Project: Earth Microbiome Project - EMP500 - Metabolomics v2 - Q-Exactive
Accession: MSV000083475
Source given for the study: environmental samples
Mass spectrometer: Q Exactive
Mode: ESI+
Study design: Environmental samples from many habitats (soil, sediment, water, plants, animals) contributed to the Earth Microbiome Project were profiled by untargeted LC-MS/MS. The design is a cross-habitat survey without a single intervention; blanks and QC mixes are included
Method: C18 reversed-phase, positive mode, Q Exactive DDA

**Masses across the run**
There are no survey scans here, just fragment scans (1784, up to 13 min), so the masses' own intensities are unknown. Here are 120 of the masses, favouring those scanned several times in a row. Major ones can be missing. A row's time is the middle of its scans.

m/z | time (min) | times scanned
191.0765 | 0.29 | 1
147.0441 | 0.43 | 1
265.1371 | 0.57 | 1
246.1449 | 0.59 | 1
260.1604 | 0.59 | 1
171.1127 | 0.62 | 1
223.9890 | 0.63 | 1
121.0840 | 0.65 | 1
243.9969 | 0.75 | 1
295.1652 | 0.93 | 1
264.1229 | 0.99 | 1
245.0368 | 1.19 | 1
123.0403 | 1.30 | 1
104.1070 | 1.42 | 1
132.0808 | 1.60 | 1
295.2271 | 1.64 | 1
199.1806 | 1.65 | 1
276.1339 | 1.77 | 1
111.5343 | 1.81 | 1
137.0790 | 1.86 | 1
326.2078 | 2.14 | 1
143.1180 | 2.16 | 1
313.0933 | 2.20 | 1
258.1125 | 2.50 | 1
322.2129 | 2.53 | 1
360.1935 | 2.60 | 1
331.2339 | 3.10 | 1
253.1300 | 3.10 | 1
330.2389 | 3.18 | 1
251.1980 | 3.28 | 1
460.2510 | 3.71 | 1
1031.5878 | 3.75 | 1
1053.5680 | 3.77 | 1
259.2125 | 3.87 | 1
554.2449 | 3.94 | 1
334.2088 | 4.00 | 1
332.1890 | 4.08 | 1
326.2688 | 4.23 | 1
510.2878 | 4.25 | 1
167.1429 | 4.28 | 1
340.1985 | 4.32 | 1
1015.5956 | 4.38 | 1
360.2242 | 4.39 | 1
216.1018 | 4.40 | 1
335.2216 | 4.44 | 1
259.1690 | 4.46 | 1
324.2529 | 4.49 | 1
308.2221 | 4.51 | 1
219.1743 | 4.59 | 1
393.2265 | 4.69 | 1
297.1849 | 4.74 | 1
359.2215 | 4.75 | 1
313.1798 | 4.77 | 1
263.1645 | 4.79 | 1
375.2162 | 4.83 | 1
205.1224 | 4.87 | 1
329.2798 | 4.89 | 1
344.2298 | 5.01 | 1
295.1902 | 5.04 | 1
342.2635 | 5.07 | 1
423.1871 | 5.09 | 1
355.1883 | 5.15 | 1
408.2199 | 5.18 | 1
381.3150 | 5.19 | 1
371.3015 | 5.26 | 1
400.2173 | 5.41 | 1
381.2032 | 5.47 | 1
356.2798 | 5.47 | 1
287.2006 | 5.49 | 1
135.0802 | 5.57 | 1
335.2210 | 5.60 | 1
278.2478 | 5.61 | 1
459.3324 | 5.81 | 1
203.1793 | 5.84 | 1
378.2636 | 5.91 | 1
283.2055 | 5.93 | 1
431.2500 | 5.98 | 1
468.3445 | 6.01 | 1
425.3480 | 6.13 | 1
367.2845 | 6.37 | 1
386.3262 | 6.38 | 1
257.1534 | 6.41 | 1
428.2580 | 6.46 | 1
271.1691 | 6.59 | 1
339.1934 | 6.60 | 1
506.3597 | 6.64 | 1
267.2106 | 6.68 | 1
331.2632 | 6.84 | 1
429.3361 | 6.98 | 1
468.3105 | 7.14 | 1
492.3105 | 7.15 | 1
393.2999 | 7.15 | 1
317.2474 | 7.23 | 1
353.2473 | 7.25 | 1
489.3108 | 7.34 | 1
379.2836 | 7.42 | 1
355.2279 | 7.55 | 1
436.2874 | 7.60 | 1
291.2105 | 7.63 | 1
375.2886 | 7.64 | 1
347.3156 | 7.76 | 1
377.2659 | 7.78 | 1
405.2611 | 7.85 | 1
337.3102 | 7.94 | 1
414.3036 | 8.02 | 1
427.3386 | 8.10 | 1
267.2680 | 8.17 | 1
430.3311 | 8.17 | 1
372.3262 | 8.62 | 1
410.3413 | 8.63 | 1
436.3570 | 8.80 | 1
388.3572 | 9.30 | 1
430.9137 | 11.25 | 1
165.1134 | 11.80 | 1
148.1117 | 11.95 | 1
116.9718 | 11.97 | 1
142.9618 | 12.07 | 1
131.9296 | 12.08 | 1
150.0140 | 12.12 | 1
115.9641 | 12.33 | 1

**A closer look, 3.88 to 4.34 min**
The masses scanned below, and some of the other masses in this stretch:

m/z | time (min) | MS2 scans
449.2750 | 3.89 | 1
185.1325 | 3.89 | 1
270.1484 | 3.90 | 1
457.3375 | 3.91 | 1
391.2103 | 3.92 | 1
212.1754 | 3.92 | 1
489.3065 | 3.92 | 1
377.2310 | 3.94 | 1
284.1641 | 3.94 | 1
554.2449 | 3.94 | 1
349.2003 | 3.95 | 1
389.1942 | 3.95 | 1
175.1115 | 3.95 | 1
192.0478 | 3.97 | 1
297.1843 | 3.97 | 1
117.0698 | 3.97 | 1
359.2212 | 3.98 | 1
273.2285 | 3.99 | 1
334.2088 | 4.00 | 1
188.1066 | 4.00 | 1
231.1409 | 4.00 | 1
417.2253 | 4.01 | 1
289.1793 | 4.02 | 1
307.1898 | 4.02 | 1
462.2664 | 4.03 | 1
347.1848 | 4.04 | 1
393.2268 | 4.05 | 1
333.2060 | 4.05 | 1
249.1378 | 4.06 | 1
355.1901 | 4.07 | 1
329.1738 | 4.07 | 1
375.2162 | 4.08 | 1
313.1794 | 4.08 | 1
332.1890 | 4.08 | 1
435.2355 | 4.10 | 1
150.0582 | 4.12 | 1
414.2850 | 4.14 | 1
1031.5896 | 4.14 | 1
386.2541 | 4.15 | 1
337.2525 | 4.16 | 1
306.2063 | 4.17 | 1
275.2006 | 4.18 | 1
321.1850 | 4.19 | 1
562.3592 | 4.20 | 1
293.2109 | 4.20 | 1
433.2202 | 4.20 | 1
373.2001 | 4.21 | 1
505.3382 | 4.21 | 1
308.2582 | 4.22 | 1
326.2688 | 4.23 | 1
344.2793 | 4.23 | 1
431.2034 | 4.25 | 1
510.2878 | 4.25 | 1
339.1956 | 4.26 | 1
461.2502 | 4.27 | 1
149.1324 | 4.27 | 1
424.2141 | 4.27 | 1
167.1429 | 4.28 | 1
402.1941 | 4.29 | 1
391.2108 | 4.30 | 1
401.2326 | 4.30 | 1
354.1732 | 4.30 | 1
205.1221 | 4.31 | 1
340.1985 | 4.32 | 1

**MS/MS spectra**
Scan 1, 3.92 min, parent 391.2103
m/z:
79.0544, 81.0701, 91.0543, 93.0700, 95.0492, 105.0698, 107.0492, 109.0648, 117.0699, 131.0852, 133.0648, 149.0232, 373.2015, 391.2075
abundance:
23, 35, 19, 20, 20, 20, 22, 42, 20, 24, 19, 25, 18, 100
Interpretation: Small ions: 131.0852 C10H11+, 117.0699 C9H9+, 109.0648 C7H9O+, 107.0492 C7H7O+, 105.0698 C8H9+, 95.0492 C6H7O+, 93.0700 C7H9+, 91.0543 C7H7+, 81.0701 C6H9+, 79.0544 C6H7+. Often a marker: 91.0543 (benzyl or tropylium); isomers are possible.

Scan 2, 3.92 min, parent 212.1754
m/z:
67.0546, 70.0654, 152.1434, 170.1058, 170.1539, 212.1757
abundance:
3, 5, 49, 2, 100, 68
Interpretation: Ion C11H22N3O+, likely [M+H]+ of C11H21N3O; structure open.
Peak assignments:
- 212.1757 C11H22N3O+ precursor
- 170.1539 C10H20NO+ (CH2N2 lost)
- 152.1434 C10H18N+ (CH4N2O lost)
- 70.0654 C4H8N+

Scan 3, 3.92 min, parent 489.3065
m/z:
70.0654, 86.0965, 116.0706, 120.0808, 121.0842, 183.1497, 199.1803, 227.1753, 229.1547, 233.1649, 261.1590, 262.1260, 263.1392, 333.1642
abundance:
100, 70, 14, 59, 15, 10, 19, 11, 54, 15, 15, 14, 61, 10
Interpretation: Ion C26H41N4O5+, likely [M+H]+ of C26H40N4O5; structure open.
Peak assignments:
- 263.1392 C14H19N2O3+
- 261.1590 C15H21N2O2+
- 233.1649 C14H21N2O+
- 229.1547 C11H21N2O3+
- 227.1753 C12H23N2O2+
- 199.1803 C11H23N2O+
- 183.1497 C10H19N2O+
- 120.0808 C8H10N+
- 116.0706 C5H10NO2+
- 86.0965 C5H12N+
- 70.0654 C4H8N+

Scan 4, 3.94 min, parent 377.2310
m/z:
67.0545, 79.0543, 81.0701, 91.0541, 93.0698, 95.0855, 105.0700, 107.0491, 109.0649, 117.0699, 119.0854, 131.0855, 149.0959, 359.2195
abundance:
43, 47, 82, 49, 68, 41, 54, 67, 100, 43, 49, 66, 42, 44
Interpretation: Precursor loses H2O to 359.2195. Small ions: 149.0959 C10H13O+, 131.0855 C10H11+, 119.0854 C9H11+, 117.0699 C9H9+, 109.0649 C7H9O+, 107.0491 C7H7O+, 105.0700 C8H9+, 95.0855 C7H11+, 93.0698 C7H9+, 91.0541 C7H7+, 81.0701 C6H9+, 79.0543 C6H7+, 67.0545 C5H7+. Often a marker: 91.0541 (benzyl or tropylium); isomers are possible.

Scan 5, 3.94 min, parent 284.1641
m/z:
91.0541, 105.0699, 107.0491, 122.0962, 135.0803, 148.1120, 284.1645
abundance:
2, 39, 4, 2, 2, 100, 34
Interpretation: Ion C18H22NO2+, likely [M+H]+ of C18H21NO2; structure open.
Peak assignments:
- 284.1645 C18H22NO2+ precursor
- 148.1120 C10H14N+
- 107.0491 C7H7O+
- 105.0699 C8H9+

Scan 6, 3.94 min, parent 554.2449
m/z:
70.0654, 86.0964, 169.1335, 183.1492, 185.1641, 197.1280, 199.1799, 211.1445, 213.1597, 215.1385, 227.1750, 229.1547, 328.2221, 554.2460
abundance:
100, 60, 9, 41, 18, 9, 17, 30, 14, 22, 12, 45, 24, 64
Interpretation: Small ions: 169.1335 C9H17N2O+, 86.0964 C5H12N+, 70.0654 C4H8N+. Often a marker: 86.0964 (leucine or isoleucine immonium), 70.0654 (proline immonium); isomers are possible.

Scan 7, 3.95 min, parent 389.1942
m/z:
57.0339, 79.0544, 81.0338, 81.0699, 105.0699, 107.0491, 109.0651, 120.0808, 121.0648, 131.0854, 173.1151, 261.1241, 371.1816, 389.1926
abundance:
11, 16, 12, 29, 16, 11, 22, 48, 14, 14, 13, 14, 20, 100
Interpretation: Small ions: 131.0854 C10H11+, 121.0648 C8H9O+, 120.0808 C8H10N+, 109.0651 C7H9O+, 107.0491 C7H7O+, 105.0699 C8H9+, 81.0699 C6H9+, 81.0338 C5H5O+, 79.0544 C6H7+, 57.0339 C3H5O+. Often a marker: 120.0808 (phenylalanine immonium); isomers are possible.

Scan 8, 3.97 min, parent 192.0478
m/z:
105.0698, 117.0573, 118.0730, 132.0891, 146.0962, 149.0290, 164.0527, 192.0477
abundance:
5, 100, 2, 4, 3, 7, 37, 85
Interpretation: Ion C10H10NOS+, likely [M+H]+ of C10H9NOS; structure open.
Peak assignments:
- 192.0477 C10H10NOS+ precursor
- 164.0527 C9H10NS+ (CO lost)
- 117.0573 C8H7N+•
- 105.0698 C8H9+ (C2HNOS lost)
Possible structures for C10H9NOS [M+H]+ (probability):
- Brassicanal A, CSc1[nH]c2ccccc2c1C=O (0.19)
- 5-methylsulfanyl-1H-indole-3-carbaldehyde, CSc1ccc2[nH]cc(C=O)c2c1 (0.11)
- other (0.70)

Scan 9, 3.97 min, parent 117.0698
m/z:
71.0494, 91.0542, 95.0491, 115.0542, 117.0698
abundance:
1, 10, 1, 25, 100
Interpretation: Ion formula C9H9+; adduct and structure open.

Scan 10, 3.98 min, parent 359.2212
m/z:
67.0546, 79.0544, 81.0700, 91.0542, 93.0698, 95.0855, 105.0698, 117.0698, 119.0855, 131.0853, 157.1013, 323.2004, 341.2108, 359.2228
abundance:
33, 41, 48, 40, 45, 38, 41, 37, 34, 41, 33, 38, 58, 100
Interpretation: Ion formula C22H31O4+; adduct and structure open. A better scan would help confirm this.
Peak assignments:
- 359.2228 C22H31O4+ precursor
- 341.2108 C22H29O3+ (H2O lost)
- 323.2004 C22H27O2+ (2 H2O lost)
- 157.1013 C12H13+
- 131.0853 C10H11+
- 119.0855 C9H11+
- 117.0698 C9H9+
- 105.0698 C8H9+
- 95.0855 C7H11+
- 93.0698 C7H9+
- 91.0542 C7H7+
- 81.0700 C6H9+
- 79.0544 C6H7+
- 67.0546 C5H7+

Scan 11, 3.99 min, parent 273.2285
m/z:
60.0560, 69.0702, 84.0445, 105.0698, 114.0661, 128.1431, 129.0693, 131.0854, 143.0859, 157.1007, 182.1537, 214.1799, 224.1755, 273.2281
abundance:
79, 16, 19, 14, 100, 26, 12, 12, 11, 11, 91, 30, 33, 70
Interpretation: Ion C13H29N4O2+; neutral C13H28N4O2, RDBE 2; structure open.
Peak assignments:
- 273.2281 C13H29N4O2+ precursor
- 224.1755 C12H22N3O+
- 214.1799 C12H24NO2+ (CH5N3 lost)
- 182.1537 C11H20NO+ (C2H9N3O lost)
- 143.0859 C11H11+
- 131.0854 C10H11+
- 129.0693 C10H9+
- 128.1431 C8H18N+
- 114.0661 C4H8N3O+
- 105.0698 C8H9+
- 84.0445 C4H6NO+
- 69.0702 C5H9+

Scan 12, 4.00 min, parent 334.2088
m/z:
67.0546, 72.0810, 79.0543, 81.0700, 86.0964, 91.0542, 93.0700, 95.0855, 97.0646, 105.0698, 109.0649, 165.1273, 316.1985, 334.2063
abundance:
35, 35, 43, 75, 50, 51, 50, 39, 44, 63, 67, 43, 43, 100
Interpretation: Precursor loses H2O to 316.1985. Small ions: 165.1273 C11H17O+, 109.0649 C7H9O+, 105.0698 C8H9+, 97.0646 C6H9O+, 95.0855 C7H11+, 93.0700 C7H9+, 91.0542 C7H7+, 86.0964 C5H12N+, 81.0700 C6H9+, 79.0543 C6H7+, 72.0810 C4H10N+, 67.0546 C5H7+. Often a marker: 91.0542 (benzyl or tropylium), 86.0964 (leucine or isoleucine immonium); isomers are possible.

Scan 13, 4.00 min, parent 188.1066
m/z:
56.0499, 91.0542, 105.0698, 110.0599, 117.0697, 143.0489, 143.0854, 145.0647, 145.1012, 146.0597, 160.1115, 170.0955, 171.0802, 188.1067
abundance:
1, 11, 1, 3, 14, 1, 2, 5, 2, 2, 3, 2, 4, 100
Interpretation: Ion formula C12H14NO+; adduct and structure open.
Peak assignments:
- 188.1067 C12H14NO+ precursor
- 171.0802 C12H11O+ (NH3 lost)
- 170.0955 C12H12N+ (H2O lost)
- 160.1115 C11H14N+ (CO lost)
- 146.0597 C9H8NO+ (C3H6 lost)
- 145.1012 C11H13+ (HNCO lost)
- 145.0647 C10H9O+ (C2H5N lost)
- 143.0854 C11H11+ (CH3NO lost)
- 143.0489 C10H7O+ (C2H7N lost)
- 117.0697 C9H9+ (C3H5NO lost)
- 110.0599 C6H8NO+ (C6H6 lost)
- 105.0698 C8H9+ (C4H5NO lost)
- 91.0542 C7H7+ (C5H7NO lost)
- 56.0499 C3H6N+

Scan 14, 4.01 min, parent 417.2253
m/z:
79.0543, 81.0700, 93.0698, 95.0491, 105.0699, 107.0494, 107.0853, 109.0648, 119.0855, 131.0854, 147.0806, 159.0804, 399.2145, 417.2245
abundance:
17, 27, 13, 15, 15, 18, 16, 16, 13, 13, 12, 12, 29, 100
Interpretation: Precursor loses H2O to 399.2145. Small ions: 131.0854 C10H11+, 119.0855 C9H11+, 109.0648 C7H9O+, 107.0853 C8H11+, 107.0494 C7H7O+, 105.0699 C8H9+, 95.0491 C6H7O+, 93.0698 C7H9+, 81.0700 C6H9+, 79.0543 C6H7+.

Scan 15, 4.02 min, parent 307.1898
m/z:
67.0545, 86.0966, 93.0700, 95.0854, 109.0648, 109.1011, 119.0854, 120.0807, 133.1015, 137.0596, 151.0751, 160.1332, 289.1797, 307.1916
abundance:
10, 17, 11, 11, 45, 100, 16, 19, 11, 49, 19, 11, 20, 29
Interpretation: Precursor loses H2O to 289.1797. Small ions: 160.1332 C8H18NO2+, 133.1015 C10H13+, 120.0807 C8H10N+, 119.0854 C9H11+, 109.1011 C8H13+, 109.0648 C7H9O+, 95.0854 C7H11+, 93.0700 C7H9+, 86.0966 C5H12N+, 67.0545 C5H7+. Often a marker: 120.0807 (phenylalanine immonium), 86.0966 (leucine or isoleucine immonium); isomers are possible.

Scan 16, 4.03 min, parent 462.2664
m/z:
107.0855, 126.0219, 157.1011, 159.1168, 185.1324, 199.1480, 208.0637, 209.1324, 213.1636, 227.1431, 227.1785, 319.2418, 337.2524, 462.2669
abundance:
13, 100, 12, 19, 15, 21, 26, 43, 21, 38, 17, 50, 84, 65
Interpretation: Tentative composition C26H40NO4S+.
Peak assignments:
- 462.2669 C26H40NO4S+ precursor
- 337.2524 C24H33O+
- 319.2418 C24H31+
- 227.1785 C17H23+
- 227.1431 C16H19O+
- 213.1636 C16H21+
- 209.1324 C16H17+
- 208.0637 C7H14NO4S+
- 199.1480 C15H19+
- 185.1324 C14H17+
- 159.1168 C12H15+
- 157.1011 C12H13+
- 126.0219 C2H8NO3S+
- 107.0855 C8H11+

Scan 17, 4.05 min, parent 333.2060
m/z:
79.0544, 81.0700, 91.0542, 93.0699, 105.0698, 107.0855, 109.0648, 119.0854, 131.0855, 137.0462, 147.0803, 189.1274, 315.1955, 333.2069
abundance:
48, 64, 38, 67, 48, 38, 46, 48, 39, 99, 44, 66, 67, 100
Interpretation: Ion formula C20H29O4+; adduct and structure open.
Peak assignments:
- 333.2069 C20H29O4+ precursor
- 315.1955 C20H27O3+ (H2O lost)
- 189.1274 C13H17O+
- 147.0803 C10H11O+
- 131.0855 C10H11+
- 119.0854 C9H11+
- 109.0648 C7H9O+
- 107.0855 C8H11+
- 105.0698 C8H9+
- 93.0699 C7H9+
- 91.0542 C7H7+
- 81.0700 C6H9+
- 79.0544 C6H7+

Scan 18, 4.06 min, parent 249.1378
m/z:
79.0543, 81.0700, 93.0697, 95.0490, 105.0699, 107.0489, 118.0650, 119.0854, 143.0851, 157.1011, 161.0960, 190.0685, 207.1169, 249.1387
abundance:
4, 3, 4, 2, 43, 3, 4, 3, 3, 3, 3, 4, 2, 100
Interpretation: Small ions: 157.1011 C12H13+, 143.0851 C11H11+, 119.0854 C9H11+, 118.0650 C8H8N+, 105.0699 C8H9+, 93.0697 C7H9+, 81.0700 C6H9+, 79.0543 C6H7+.

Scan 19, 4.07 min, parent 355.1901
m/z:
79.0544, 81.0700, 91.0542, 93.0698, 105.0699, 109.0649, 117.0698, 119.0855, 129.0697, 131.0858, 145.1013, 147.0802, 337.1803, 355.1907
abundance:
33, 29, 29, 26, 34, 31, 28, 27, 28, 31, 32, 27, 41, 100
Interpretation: Ion formula C22H27O4+; adduct and structure open.
Peak assignments:
- 355.1907 C22H27O4+ precursor
- 337.1803 C22H25O3+ (H2O lost)
- 147.0802 C10H11O+
- 145.1013 C11H13+
- 131.0858 C10H11+
- 129.0697 C10H9+
- 119.0855 C9H11+
- 117.0698 C9H9+
- 109.0649 C7H9O+
- 105.0699 C8H9+
- 93.0698 C7H9+
- 91.0542 C7H7+
- 81.0700 C6H9+
- 79.0544 C6H7+

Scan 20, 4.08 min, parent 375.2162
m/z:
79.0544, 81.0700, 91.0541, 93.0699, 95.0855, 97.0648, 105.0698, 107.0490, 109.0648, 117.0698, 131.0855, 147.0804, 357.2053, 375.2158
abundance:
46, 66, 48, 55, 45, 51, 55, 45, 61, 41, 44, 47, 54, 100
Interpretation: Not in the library, but it fragments like Bufarenogin (CC12CCC(O)CC1CCC1C2C(=O)C(O)C2(C)C(c3ccc(=O)oc3)CCC12O) offset by -42.0106 = -C2H2O. 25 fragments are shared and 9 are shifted. So [M+H]+ of C22H30O5. Treat the relationship as a lead only.
Peak assignments:
- 375.2158 C22H31O5+ precursor
- 357.2053 C22H29O4+ (H2O lost)
- 147.0804 C10H11O+
- 131.0855 C10H11+
- 117.0698 C9H9+
- 109.0648 C7H9O+
- 107.0490 C7H7O+
- 105.0698 C8H9+
- 95.0855 C7H11+
- 93.0699 C7H9+
- 91.0541 C7H7+
- 81.0700 C6H9+
- 79.0544 C6H7+

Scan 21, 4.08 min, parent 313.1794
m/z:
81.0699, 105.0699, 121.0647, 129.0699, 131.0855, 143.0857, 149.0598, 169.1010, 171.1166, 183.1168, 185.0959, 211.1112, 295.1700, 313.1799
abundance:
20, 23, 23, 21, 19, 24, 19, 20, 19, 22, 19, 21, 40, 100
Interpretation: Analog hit: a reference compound | CCCCC=CC=CC1=C(C=CCCCCC(=O)O)CCC1=O | [M+H]+ | delta -4.0313 | -H4. (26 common, 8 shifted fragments) So [M+H]+ of C20H24O3. Treat the relationship as a lead only.
Peak assignments:
- 313.1799 C20H25O3+ precursor
- 295.1700 C20H23O2+ (H2O lost)
- 211.1112 C15H15O+
- 185.0959 C13H13O+
- 183.1168 C14H15+
- 171.1166 C13H15+
- 169.1010 C13H13+
- 143.0857 C11H11+
- 131.0855 C10H11+
- 129.0699 C10H9+
- 121.0647 C8H9O+
- 105.0699 C8H9+
- 81.0699 C6H9+

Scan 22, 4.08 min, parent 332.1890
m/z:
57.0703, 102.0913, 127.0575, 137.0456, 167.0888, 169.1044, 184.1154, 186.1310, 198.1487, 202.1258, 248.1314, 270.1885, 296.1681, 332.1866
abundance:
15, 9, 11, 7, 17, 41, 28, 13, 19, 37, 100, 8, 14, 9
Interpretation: Ion C16H30NO4S+, likely [M+H]+ of C16H29NO4S; structure open.
Peak assignments:
- 332.1866 C16H30NO4S+ precursor
- 296.1681 C16H26NO2S+ (2 H2O lost)
- 270.1885 C15H28NOS+ (CH2O3 lost)
- 248.1314 C11H22NO3S+ (C5H8O lost)
- 202.1258 C10H20NOS+
- 198.1487 C11H20NO2+
- 186.1310 C10H20NS+
- 184.1154 C10H18NS+
- 169.1044 C10H17S+
- 167.0888 C10H15S+
- 127.0575 C7H11S+
- 102.0913 C5H12NO+
- 57.0703 C4H9+

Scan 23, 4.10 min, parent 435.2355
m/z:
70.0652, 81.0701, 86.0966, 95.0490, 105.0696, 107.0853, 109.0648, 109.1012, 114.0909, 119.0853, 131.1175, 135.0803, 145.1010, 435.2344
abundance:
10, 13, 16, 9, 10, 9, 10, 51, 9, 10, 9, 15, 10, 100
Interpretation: Candidate ion formulas, none certain: C20H31N6O5+ 0.08. Small ions: 145.1010 C11H13+, 135.0803 C9H11O+, 131.1175 C6H15N2O+, 119.0853 C9H11+, 114.0909 C6H12NO+, 109.1012 C8H13+, 109.0648 C7H9O+, 107.0853 C8H11+, 105.0696 C8H9+, 95.0490 C6H7O+, 86.0966 C5H12N+, 81.0701 C6H9+, 70.0652 C4H8N+. Often a marker: 86.0966 (leucine or isoleucine immonium), 70.0652 (proline immonium); isomers are possible.

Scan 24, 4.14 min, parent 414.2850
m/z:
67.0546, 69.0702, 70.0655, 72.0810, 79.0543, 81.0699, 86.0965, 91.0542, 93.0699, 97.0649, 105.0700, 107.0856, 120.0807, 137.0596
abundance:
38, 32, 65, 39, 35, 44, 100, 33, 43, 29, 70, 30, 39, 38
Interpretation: Tentative composition C22H40NO6+. This ion alone may not settle the call.
Peak assignments:
- 137.0596 C8H9O2+
- 120.0807 C8H10N+
- 107.0856 C8H11+
- 105.0700 C8H9+
- 97.0649 C6H9O+
- 93.0699 C7H9+
- 91.0542 C7H7+
- 86.0965 C5H12N+
- 81.0699 C6H9+
- 79.0543 C6H7+
- 72.0810 C4H10N+
- 70.0655 C4H8N+
- 69.0702 C5H9+
- 67.0546 C5H7+

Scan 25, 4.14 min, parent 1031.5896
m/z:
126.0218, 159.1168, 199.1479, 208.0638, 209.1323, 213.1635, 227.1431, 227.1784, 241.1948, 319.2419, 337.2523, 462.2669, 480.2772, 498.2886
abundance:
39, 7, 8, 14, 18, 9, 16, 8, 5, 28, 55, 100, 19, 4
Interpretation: Ion formula C52H91N2O14S2+; adduct and structure open. Class: Steroids and steroid derivatives.
Peak assignments:
- 498.2886 C26H44NO6S+
- 480.2772 C26H42NO5S+
- 462.2669 C26H40NO4S+
- 241.1948 C18H25+
- 227.1431 C16H19O+
- 213.1635 C16H21+
- 208.0638 C7H14NO4S+
- 199.1479 C15H19+
- 159.1168 C12H15+
- 126.0218 C2H8NO3S+

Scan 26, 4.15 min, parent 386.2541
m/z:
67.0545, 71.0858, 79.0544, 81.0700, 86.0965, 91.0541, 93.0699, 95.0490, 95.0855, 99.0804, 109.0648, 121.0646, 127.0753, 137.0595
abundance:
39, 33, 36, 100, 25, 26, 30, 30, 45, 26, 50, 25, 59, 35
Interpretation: Ion formula C20H36NO6+; adduct and structure open.
Peak assignments:
- 137.0595 C8H9O2+
- 127.0753 C7H11O2+
- 121.0646 C8H9O+
- 109.0648 C7H9O+
- 99.0804 C6H11O+
- 95.0855 C7H11+
- 95.0490 C6H7O+
- 93.0699 C7H9+
- 91.0541 C7H7+
- 81.0700 C6H9+
- 79.0544 C6H7+
- 71.0858 C5H11+
- 67.0545 C5H7+

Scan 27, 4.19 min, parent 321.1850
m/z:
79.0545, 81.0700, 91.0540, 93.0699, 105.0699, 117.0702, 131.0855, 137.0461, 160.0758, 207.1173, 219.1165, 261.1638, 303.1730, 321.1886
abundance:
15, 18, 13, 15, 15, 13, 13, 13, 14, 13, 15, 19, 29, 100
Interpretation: Precursor loses C2H4O2 to 261.1638. Small ions: 131.0855 C10H11+, 117.0702 C9H9+, 105.0699 C8H9+, 93.0699 C7H9+, 91.0540 C7H7+, 81.0700 C6H9+, 79.0545 C6H7+. Often a marker: 91.0540 (benzyl or tropylium); isomers are possible.

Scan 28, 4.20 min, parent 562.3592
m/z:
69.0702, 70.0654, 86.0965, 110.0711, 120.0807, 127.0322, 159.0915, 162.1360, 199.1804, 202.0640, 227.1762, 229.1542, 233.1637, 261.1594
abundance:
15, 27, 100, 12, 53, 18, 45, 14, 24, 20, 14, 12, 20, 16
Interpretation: Small ions: 159.0915 C10H11N2+, 120.0807 C8H10N+, 110.0711 C5H8N3+, 86.0965 C5H12N+, 70.0654 C4H8N+, 69.0702 C5H9+. Often a marker: 159.0915 (tryptophan immonium), 120.0807 (phenylalanine immonium), 86.0965 (leucine or isoleucine immonium); isomers are possible.

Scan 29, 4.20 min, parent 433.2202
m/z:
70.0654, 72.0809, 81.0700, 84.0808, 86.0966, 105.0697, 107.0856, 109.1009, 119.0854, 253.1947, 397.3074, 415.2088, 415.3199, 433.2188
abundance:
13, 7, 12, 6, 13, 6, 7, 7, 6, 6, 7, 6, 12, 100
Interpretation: Precursor loses H2O to 415.2088. Small ions: 119.0854 C9H11+, 109.1009 C8H13+, 107.0856 C8H11+, 105.0697 C8H9+, 86.0966 C5H12N+, 84.0808 C5H10N+, 81.0700 C6H9+, 72.0809 C4H10N+, 70.0654 C4H8N+. Often a marker: 86.0966 (leucine or isoleucine immonium), 84.0808 (lysine or pipecolate immonium), 70.0654 (proline immonium); isomers are possible.

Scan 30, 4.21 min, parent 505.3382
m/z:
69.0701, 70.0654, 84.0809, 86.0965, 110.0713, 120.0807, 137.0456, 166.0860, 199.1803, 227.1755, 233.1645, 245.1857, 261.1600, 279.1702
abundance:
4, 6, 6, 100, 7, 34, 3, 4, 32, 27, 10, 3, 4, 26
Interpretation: Tentatively CC(C)CC(N)C(=O)NC(CC(C)C)C(=O)NC(CC(C)C)C(=O)NC(Cc1ccccc1)C(=O)O or a related isomer (C27H44N4O5, [M+H]+). Class: Polypeptides.
Peak assignments:
- 279.1702 C15H23N2O3+
- 261.1600 C15H21N2O2+
- 233.1645 C14H21N2O+
- 227.1755 C12H23N2O2+
- 199.1803 C11H23N2O+
- 120.0807 C8H10N+
- 110.0713 C5H8N3+
- 86.0965 C5H12N+
- 84.0809 C5H10N+
- 70.0654 C4H8N+
Possible structures for C27H44N4O5 [M+H]+ (probability):
- CC(C)CC(N)C(=O)NC(CC(C)C)C(=O)NC(CC(C)C)C(=O)NC(Cc1ccccc1)C(=O)O (0.15)
- CCC(C)C(N)C(=O)NC(C(=O)NC(C(=O)NC(Cc1ccccc1)C(=O)O)C(C)CC)C(C)CC (0.06)
- other (0.79)

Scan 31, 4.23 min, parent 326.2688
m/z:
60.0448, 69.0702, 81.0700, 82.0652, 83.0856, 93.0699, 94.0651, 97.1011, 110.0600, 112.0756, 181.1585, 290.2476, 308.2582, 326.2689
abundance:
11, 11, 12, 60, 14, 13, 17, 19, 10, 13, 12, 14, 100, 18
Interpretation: A weak lead: SPB 19:3;O3, C19H35NO3, [M+H]+.
Peak assignments:
- 326.2689 C19H36NO3+ precursor
- 308.2582 C19H34NO2+ (H2O lost)
- 290.2476 C19H32NO+ (2 H2O lost)
- 181.1585 C12H21O+
- 112.0756 C6H10NO+
- 110.0600 C6H8NO+
- 97.1011 C7H13+
- 94.0651 C6H8N+
- 93.0699 C7H9+
- 83.0856 C6H11+
- 82.0652 C5H8N+
- 81.0700 C6H9+
- 69.0702 C5H9+
- 60.0448 C2H6NO+

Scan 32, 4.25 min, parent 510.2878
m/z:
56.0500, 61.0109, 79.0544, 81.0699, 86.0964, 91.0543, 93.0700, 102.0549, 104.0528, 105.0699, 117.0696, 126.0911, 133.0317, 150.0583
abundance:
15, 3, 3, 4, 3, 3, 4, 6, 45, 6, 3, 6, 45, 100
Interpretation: Formula C27H43NO6S ([M+H]+), rings plus double bonds: 7. No structure assigned.
Peak assignments:
- 150.0583 C5H12NO2S+
- 133.0317 C5H9O2S+
- 126.0911 C7H12NO+
- 105.0699 C8H9+
- 104.0528 C4H10NS+
- 102.0549 C4H8NO2+
- 93.0700 C7H9+
- 56.0500 C3H6N+

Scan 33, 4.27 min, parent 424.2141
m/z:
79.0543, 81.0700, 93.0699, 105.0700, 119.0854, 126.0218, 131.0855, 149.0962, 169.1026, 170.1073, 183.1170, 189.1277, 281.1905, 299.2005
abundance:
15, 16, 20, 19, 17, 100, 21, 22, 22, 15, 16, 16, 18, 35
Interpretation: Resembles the [M+H]+ spectrum of FA 20:5 amide of taurine (m/z 410.2360); the precursor differs by +O -H2. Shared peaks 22, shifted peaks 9. Formula C22H33NO5S, [M+H]+. The link is tentative.
Peak assignments:
- 299.2005 C20H27O2+
- 281.1905 C20H25O+
- 189.1277 C13H17O+
- 183.1170 C14H15+
- 149.0962 C10H13O+
- 131.0855 C10H11+
- 126.0218 C2H8NO3S+
- 119.0854 C9H11+
- 105.0700 C8H9+
- 93.0699 C7H9+
- 81.0700 C6H9+
- 79.0543 C6H7+

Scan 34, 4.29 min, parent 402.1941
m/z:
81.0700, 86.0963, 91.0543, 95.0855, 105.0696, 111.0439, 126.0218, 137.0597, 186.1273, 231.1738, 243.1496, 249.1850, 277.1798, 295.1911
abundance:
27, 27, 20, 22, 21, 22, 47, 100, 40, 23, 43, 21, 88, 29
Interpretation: Candidate ion formulas, none certain: C19H32NO6S+ 0.84. Assuming C19H32NO6S+: assigned ions: 295.1911 C17H27O4+, 277.1798 C17H25O3+, 249.1850 C16H25O2+, 231.1738 C16H23O+, 186.1273 C13H16N+, 137.0597 C8H9O2+, 126.0218 C2H8NO3S+, 111.0439 C6H7O2+, 105.0696 C8H9+, 95.0855 C7H11+, 91.0543 C7H7+, 86.0963 C5H12N+, 81.0700 C6H9+.

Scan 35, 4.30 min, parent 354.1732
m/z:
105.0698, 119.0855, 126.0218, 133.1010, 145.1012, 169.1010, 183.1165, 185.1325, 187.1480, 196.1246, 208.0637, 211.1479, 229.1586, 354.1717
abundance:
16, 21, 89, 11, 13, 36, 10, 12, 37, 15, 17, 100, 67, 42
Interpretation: Formula C18H27NO4S ([M+H]+), rings plus double bonds: 6. No structure assigned.
Peak assignments:
- 354.1717 C18H28NO4S+ precursor
- 229.1586 C16H21O+
- 211.1479 C16H19+
- 208.0637 C7H14NO4S+
- 196.1246 C15H16+•
- 187.1480 C14H19+
- 185.1325 C14H17+
- 183.1165 C14H15+
- 169.1010 C13H13+
- 145.1012 C11H13+
- 133.1010 C10H13+
- 126.0218 C2H8NO3S+
- 119.0855 C9H11+
- 105.0698 C8H9+

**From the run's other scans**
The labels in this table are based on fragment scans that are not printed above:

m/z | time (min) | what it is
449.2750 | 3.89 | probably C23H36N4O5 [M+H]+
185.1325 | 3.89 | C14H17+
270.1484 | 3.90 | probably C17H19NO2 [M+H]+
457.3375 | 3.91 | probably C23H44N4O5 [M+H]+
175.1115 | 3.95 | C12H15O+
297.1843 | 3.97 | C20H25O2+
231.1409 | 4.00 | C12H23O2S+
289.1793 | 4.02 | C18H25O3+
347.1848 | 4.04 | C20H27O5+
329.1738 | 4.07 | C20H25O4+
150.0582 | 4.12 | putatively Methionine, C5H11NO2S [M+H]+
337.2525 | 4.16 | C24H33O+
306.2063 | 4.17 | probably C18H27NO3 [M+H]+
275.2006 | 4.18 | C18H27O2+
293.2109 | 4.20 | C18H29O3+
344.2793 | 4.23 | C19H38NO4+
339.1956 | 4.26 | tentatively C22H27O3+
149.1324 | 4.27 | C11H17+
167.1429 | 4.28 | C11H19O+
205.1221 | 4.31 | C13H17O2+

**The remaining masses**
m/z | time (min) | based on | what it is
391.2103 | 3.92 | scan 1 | unknown
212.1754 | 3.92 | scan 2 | probably C11H21N3O [M+H]+
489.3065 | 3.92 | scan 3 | probably C26H40N4O5 [M+H]+
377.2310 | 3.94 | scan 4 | unknown
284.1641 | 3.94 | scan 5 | probably C18H21NO2 [M+H]+
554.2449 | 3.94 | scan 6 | unknown
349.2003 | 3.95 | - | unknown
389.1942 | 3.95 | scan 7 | unknown
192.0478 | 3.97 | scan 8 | probably C10H9NOS [M+H]+
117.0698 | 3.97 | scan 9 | probably C9H9+
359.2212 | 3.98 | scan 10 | probably C22H31O4+
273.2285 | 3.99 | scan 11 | C13H29N4O2+
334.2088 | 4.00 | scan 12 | unknown
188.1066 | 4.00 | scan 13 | C12H14NO+
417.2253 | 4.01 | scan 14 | unknown
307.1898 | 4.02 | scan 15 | unknown
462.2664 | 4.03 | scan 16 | tentatively C26H40NO4S+
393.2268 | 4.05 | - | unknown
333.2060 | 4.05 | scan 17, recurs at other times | C20H29O4+ (perhaps background, or a peak's tail)
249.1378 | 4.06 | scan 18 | unknown
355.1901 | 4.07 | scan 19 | C22H27O4+
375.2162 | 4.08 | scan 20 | probably C22H30O5 [M+H]+
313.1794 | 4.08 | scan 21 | probably C20H24O3 [M+H]+
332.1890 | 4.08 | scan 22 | probably C16H29NO4S [M+H]+
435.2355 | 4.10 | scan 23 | unknown
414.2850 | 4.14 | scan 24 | tentatively C22H40NO6+
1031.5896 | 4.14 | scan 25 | C52H91N2O14S2+
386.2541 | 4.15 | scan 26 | C20H36NO6+
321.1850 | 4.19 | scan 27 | unknown
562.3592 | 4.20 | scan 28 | unknown
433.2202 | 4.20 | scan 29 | unknown
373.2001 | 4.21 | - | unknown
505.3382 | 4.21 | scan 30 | tentatively CC(C)CC(N)C(=O)NC(CC(C)C)C(=O)NC(CC(C)C)C(=O)NC(Cc1ccccc1)C(=O)O or an isomer, C27H44N4O5 [M+H]+
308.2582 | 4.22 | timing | probably [M+H-H2O]+ of the molecule that gives 326.2688 (tentatively SPB 19:3;O3)
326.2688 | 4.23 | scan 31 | tentatively SPB 19:3;O3, C19H35NO3 [M+H]+
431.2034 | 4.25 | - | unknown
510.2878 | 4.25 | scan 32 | probably C27H43NO6S [M+H]+
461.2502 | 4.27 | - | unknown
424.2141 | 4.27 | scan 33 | probably C22H33NO5S [M+H]+
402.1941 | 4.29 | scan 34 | unknown
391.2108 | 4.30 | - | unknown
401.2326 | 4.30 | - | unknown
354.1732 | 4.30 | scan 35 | probably C18H27NO4S [M+H]+
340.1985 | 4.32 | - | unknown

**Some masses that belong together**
- At 4.23 min, 2 masses probably come from one molecule, tentatively SPB 19:3;O3 (C19H35NO3): 326.2688 [M+H]+ and 308.2582 [M+H-H2O]+.